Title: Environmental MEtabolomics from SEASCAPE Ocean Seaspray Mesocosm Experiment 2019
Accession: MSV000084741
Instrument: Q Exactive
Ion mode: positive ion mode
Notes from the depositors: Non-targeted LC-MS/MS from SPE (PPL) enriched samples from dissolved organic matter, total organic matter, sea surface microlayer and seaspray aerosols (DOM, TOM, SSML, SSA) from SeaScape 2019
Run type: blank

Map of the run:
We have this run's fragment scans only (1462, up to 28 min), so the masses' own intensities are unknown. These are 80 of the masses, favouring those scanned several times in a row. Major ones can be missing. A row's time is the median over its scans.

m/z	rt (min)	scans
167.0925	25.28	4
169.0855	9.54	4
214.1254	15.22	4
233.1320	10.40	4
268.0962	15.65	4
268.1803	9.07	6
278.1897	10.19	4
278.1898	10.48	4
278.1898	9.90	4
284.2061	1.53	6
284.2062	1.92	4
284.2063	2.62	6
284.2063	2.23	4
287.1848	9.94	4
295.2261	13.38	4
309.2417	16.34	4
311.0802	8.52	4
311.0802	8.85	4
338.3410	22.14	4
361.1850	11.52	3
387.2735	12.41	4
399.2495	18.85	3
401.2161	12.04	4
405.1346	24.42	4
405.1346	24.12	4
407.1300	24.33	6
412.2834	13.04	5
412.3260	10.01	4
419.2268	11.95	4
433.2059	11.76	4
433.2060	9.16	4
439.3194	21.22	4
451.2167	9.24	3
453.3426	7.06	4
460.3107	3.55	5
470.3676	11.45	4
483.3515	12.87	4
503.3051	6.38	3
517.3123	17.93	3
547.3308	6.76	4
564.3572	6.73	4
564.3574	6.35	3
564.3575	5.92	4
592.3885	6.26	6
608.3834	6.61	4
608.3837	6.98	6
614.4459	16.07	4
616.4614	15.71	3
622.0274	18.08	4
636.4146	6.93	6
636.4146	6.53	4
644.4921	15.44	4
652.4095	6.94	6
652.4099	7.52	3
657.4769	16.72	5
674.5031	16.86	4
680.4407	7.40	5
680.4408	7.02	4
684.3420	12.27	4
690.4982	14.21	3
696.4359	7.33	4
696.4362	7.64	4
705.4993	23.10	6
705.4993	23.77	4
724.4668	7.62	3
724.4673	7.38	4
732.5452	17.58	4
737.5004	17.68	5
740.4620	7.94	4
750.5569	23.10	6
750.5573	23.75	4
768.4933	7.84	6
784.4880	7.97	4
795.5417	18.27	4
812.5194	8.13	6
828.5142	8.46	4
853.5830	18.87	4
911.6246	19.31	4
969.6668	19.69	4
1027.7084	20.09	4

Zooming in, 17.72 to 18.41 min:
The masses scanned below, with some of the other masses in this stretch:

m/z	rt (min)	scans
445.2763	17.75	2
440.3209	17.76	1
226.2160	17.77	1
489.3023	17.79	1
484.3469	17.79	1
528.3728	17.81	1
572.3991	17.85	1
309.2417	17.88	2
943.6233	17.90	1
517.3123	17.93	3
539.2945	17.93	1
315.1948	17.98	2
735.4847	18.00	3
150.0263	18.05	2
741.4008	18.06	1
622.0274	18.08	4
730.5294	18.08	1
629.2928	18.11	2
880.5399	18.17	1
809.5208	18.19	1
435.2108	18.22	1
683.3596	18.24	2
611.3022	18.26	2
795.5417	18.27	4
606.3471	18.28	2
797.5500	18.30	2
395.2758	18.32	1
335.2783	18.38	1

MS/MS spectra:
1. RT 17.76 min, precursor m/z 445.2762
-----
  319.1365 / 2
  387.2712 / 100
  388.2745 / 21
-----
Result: Best ion formula, uncertain: C21H42NaO8+. (p = 0.78)

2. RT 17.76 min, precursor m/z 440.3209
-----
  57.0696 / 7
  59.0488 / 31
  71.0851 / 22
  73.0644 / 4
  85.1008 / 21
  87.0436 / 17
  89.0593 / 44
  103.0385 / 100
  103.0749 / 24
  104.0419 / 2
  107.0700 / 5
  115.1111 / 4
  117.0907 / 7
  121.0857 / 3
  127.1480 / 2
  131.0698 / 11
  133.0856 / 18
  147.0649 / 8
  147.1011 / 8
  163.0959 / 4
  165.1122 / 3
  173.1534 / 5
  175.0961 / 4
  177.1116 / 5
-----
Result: Assigned ions: 103.0749 C5H11O2+, 103.0385 C4H7O3+, 89.0593 C4H9O2+, 59.0488 C3H7O+. [M+NH4]+ of C21H42O8, probably CCCCCCCCCOCCOCCOCCOCCOCCOCC(=O)O. (p = 0.75). Class: Carboxylic acids and derivatives.
Chance of each structure for C21H42O8 [M+NH4]+: CCCCCCCCCOCCOCCOCCOCCOCCOCC(=O)O 75%; other 25%

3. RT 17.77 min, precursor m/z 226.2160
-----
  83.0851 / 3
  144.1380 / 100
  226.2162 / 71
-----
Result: C14H28NO+; most likely C14H27NO as [M+H]+. No structure assigned. (p = 0.99).
Chance of each structure for C14H27NO [M+H]+: N-cyclohexyloctanamide, CCCCCCCC(=O)NC1CCCCC1 43%; other 57%

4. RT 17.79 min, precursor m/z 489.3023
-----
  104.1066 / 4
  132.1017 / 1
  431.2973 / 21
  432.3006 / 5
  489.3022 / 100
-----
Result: C23H46NaO9+; most likely C23H46O9 as [M+Na]+. No structure assigned. This ion alone may not settle the call. (p = 0.91)

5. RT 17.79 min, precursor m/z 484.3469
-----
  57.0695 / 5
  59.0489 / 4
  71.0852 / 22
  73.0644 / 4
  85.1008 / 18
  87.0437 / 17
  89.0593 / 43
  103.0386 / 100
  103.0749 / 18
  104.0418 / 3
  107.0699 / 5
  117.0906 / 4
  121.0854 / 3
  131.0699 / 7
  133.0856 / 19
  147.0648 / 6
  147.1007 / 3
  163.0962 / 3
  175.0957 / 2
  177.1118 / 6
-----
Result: Comes out with scan 4, and together they fit one molecule, C23H46O9, as [M+Na]+ there and [M+NH4]+ here. So this ion is probably C23H50NO9+.
Chance of each structure for C23H46O9 [M+NH4]+: CCCCCCCCCOCCOCCOCCOCCOCCOCCOCC(=O)O (in silico) 18%; other 82%

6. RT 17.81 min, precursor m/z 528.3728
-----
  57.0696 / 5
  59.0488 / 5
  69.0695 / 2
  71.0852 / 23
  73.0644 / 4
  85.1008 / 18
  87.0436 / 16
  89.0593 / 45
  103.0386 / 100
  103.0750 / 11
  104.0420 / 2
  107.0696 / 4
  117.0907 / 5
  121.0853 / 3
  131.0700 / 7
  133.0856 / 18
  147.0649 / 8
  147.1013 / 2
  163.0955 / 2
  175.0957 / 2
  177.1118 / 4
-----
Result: Fragment formulas: 133.0856 C6H13O3+, 103.0386 C4H7O3+, 89.0593 C4H9O2+, 87.0436 C4H7O2+, 85.1008 C6H13+, 71.0852 C5H11+. [M+NH4]+ of C25H50O10; best candidate, uncertain: CCCCCCCCCOCCOCCOCCOCCOCCOCCOCCOCC(=O)O. (p = 0.69). Class: Carboxylic acids and derivatives.
Chance of each structure for C25H50O10 [M+NH4]+: CCCCCCCCCOCCOCCOCCOCCOCCOCCOCCOCC(=O)O 69%; other 31%

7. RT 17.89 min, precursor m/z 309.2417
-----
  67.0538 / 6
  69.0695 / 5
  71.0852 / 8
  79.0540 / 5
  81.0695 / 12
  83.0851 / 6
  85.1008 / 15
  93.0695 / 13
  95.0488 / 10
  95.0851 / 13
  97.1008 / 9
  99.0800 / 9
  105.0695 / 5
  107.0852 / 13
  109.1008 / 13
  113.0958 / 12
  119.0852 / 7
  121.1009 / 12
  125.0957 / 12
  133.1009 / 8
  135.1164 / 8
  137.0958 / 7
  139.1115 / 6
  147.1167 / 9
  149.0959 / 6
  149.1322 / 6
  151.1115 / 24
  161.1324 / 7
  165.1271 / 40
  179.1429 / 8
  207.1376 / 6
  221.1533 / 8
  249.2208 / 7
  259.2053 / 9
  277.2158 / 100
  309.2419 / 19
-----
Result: Fragments: 277.2158 C18H29O2+, 165.1271 C11H17O+, 151.1115 C10H15O+, 107.0852 C8H11+, 95.0851 C7H11+, 85.1008 C6H13+. The ion is C19H33O3+. (p = 1.00) Class: Fatty Acyls.

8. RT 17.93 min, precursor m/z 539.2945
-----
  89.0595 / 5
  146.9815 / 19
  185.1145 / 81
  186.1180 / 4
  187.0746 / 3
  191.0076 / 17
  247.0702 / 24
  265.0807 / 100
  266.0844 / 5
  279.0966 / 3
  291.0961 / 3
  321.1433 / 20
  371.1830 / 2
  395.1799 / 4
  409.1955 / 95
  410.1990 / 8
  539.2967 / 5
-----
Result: Assigned product ions: 409.1955 C16H35NaO8P+, 265.0807 C8H19NaO6P+. Best ion formula, uncertain: C23H49NaO10P+. (p = 0.58)

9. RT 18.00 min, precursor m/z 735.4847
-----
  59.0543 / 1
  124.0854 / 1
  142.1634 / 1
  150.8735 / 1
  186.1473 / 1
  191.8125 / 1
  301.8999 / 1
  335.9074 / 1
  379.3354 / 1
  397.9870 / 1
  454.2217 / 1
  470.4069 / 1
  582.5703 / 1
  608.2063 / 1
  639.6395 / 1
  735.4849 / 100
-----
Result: Best ion formula, uncertain: C36H72NaO13+. This ion alone may not settle the call.

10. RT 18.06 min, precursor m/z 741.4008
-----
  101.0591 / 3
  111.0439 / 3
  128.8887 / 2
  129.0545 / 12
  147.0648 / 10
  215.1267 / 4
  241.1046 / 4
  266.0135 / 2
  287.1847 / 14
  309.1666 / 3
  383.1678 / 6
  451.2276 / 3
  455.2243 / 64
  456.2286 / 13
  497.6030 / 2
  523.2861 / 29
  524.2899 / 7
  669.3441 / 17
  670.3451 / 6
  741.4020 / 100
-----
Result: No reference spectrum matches. Formula: undetermined. By mass alone: 147.0648 C6H11O4+, 129.0545 C6H9O3+.

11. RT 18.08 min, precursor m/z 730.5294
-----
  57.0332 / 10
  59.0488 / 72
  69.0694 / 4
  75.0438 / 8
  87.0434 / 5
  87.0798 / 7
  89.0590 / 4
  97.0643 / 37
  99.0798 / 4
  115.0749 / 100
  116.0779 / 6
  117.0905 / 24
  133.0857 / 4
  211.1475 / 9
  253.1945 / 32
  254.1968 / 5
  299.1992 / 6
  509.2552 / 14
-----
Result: C36H76NO13+; most likely C36H72O13 as [M+NH4]+. No structure assigned. (p = 0.88). Class: Organooxygen compounds.
Chance of each structure for C36H72O13 [M+NH4]+: CC(O)COC(C)COC(C)COC(C)COC(C)COC(C)COC(C)COC(C)COC(C)COC(C)COC(C)COCC1CO1 (in silico) 14%; other 86%

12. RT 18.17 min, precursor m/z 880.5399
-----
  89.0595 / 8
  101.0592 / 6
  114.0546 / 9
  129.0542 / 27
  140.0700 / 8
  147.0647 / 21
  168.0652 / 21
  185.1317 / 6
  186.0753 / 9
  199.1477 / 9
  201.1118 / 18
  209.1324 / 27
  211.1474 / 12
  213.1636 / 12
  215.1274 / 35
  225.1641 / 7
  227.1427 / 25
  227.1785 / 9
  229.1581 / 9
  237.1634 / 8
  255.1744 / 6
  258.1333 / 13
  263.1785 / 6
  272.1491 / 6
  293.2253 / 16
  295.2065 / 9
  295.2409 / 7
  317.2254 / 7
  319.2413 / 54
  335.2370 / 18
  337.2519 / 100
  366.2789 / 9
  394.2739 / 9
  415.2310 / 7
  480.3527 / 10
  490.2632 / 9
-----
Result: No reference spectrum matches. Formula: undetermined. By mass alone: 168.0652 C8H10NO3+, 147.0647 C6H11O4+, 129.0542 C6H9O3+, 114.0546 C5H8NO2+, 89.0595 C4H9O2+.

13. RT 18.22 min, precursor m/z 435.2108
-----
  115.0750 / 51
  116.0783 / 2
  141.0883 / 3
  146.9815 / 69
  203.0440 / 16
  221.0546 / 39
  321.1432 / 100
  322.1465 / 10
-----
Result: Assigned ions: 321.1432 C12H27NaO6P+, 221.0546 C6H15NaO5P+, 203.0440 C6H13NaO4P+, 146.9815 C2H5NaO4P+, 115.0750 C6H11O2+. C18H37NaO8P+; most likely C18H37O8P as [M+Na]+. No structure assigned. (p = 0.97).
Chance of each structure for C18H37O8P [M+Na]+: bis(2-butoxyethyl) 2-(4-oxobutoxy)ethyl phosphate, CCCCOCCOP(=O)(OCCOCCCC)OCCOCCCC=O 11%; CCCCOCCOP(=O)(OCCOCCCC)OCCOC(=O)CCC (in silico) 8%; CCCCOCCOP(=O)(OCCOCCCC)OCCOC(=O)C(C)C (in silico) 3%; other 78%

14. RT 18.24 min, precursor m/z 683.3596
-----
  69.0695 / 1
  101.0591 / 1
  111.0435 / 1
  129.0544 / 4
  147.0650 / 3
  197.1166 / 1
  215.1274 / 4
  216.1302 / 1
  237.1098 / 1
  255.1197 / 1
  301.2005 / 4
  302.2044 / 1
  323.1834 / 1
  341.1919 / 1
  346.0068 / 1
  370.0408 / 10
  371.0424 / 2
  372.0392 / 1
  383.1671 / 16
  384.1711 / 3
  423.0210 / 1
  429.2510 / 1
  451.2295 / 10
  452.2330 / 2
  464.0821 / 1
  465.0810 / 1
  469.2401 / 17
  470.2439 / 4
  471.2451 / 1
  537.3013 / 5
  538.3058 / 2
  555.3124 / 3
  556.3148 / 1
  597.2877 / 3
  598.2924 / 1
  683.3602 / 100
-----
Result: Peaks explained: 537.3013 C27H46NaO9+, 469.2401 C22H38NaO9+, 451.2295 C22H36NaO8+, 383.1671 C17H28NaO8+. C33H56NaO13+; most likely C33H56O13 as [M+Na]+. No structure assigned. (p = 0.97)

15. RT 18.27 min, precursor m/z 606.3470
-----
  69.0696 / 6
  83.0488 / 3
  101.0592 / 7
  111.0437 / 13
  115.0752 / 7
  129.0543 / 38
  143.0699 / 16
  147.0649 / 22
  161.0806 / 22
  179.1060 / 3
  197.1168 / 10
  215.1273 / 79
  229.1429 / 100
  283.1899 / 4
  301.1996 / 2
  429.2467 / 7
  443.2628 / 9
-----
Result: Assigned ions: 229.1429 C12H21O4+, 215.1273 C11H19O4+, 161.0806 C7H13O4+, 147.0649 C6H11O4+, 143.0699 C7H11O3+, 129.0543 C6H9O3+. C29H52NO12+; most likely C29H48O12 as [M+NH4]+. No structure assigned. (p = 0.99) Class: Carboxylic acids and derivatives.

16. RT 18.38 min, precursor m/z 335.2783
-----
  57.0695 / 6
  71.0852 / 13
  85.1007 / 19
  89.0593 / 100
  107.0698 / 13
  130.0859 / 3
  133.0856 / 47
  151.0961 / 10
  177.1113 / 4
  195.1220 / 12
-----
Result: Fragment formulas: 195.1220 C8H19O5+, 107.0698 C4H11O3+, 85.1007 C6H13+, 71.0852 C5H11+. [M+H]+ of C18H38O5; a weak lead is 2-[2-[2-(2-decoxyethoxy)ethoxy]ethoxy]ethanol, CCCCCCCCCCOCCOCCOCCOCCO or something close to it. (p = 0.53). Class: Organooxygen compounds.
Chance of each structure for C18H38O5 [M+H]+: 2-[2-[2-(2-decoxyethoxy)ethoxy]ethoxy]ethanol, CCCCCCCCCCOCCOCCOCCOCCO 40%; other 60%

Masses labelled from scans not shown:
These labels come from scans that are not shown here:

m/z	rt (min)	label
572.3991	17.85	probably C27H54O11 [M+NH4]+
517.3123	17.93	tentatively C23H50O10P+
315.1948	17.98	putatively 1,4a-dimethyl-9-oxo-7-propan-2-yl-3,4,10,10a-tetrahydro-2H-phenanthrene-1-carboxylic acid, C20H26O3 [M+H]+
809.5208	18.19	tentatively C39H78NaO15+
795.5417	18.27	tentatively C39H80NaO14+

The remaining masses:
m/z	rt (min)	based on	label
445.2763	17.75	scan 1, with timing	probably [M+Na]+ of the molecule that gives 440.3209 (likely CCCCCCCCCOCCOCCOCCOCCOCCOCC(=O)O), usually a lab contaminant
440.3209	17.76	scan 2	likely CCCCCCCCCOCCOCCOCCOCCOCCOCC(=O)O, C21H42O8 [M+NH4]+, usually a lab contaminant
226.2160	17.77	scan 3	probably C14H27NO [M+H]+
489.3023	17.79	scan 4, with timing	probably [M+Na]+ of the molecule that gives 484.3469 (C23H46O9)
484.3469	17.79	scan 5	probably C23H46O9 [M+NH4]+
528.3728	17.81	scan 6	tentatively CCCCCCCCCOCCOCCOCCOCCOCCOCCOCCOCC(=O)O, C25H50O10 [M+NH4]+, usually a lab contaminant
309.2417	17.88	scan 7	C19H33O3+
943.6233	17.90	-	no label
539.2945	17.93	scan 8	tentatively C23H49NaO10P+
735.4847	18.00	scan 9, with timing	probably [M+Na]+ of the molecule that gives 730.5294 (C36H72O13)
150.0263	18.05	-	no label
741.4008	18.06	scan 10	no label
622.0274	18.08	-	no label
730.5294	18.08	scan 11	probably C36H72O13 [M+NH4]+
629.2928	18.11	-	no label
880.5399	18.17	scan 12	no label
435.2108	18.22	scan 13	probably C18H37O8P [M+Na]+
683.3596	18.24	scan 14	probably C33H56O13 [M+Na]+
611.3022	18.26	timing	probably [M+Na]+ of the molecule that gives 606.3471 (C29H48O12)
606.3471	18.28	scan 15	probably C29H48O12 [M+NH4]+
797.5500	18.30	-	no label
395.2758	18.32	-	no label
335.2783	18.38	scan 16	tentatively 2-[2-[2-(2-decoxyethoxy)ethoxy]ethoxy]ethanol or an isomer, C18H38O5 [M+H]+, usually a lab contaminant

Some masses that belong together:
- At 17.76 min, 2 masses probably come from one molecule, likely CCCCCCCCCOCCOCCOCCOCCOCCOCC(=O)O (C21H42O8), usually a lab contaminant: 440.3209 [M+NH4]+ and 445.2763 [M+Na]+.
- At 17.79 min, 2 masses probably come from one molecule, C23H46O9: 484.3469 [M+NH4]+ and 489.3023 [M+Na]+.
- At 18.08 min, 2 masses probably come from one molecule, C36H72O13: 730.5294 [M+NH4]+ and 735.4847 [M+Na]+.
- At 18.28 min, 2 masses probably come from one molecule, C29H48O12: 606.3471 [M+NH4]+ and 611.3022 [M+Na]+.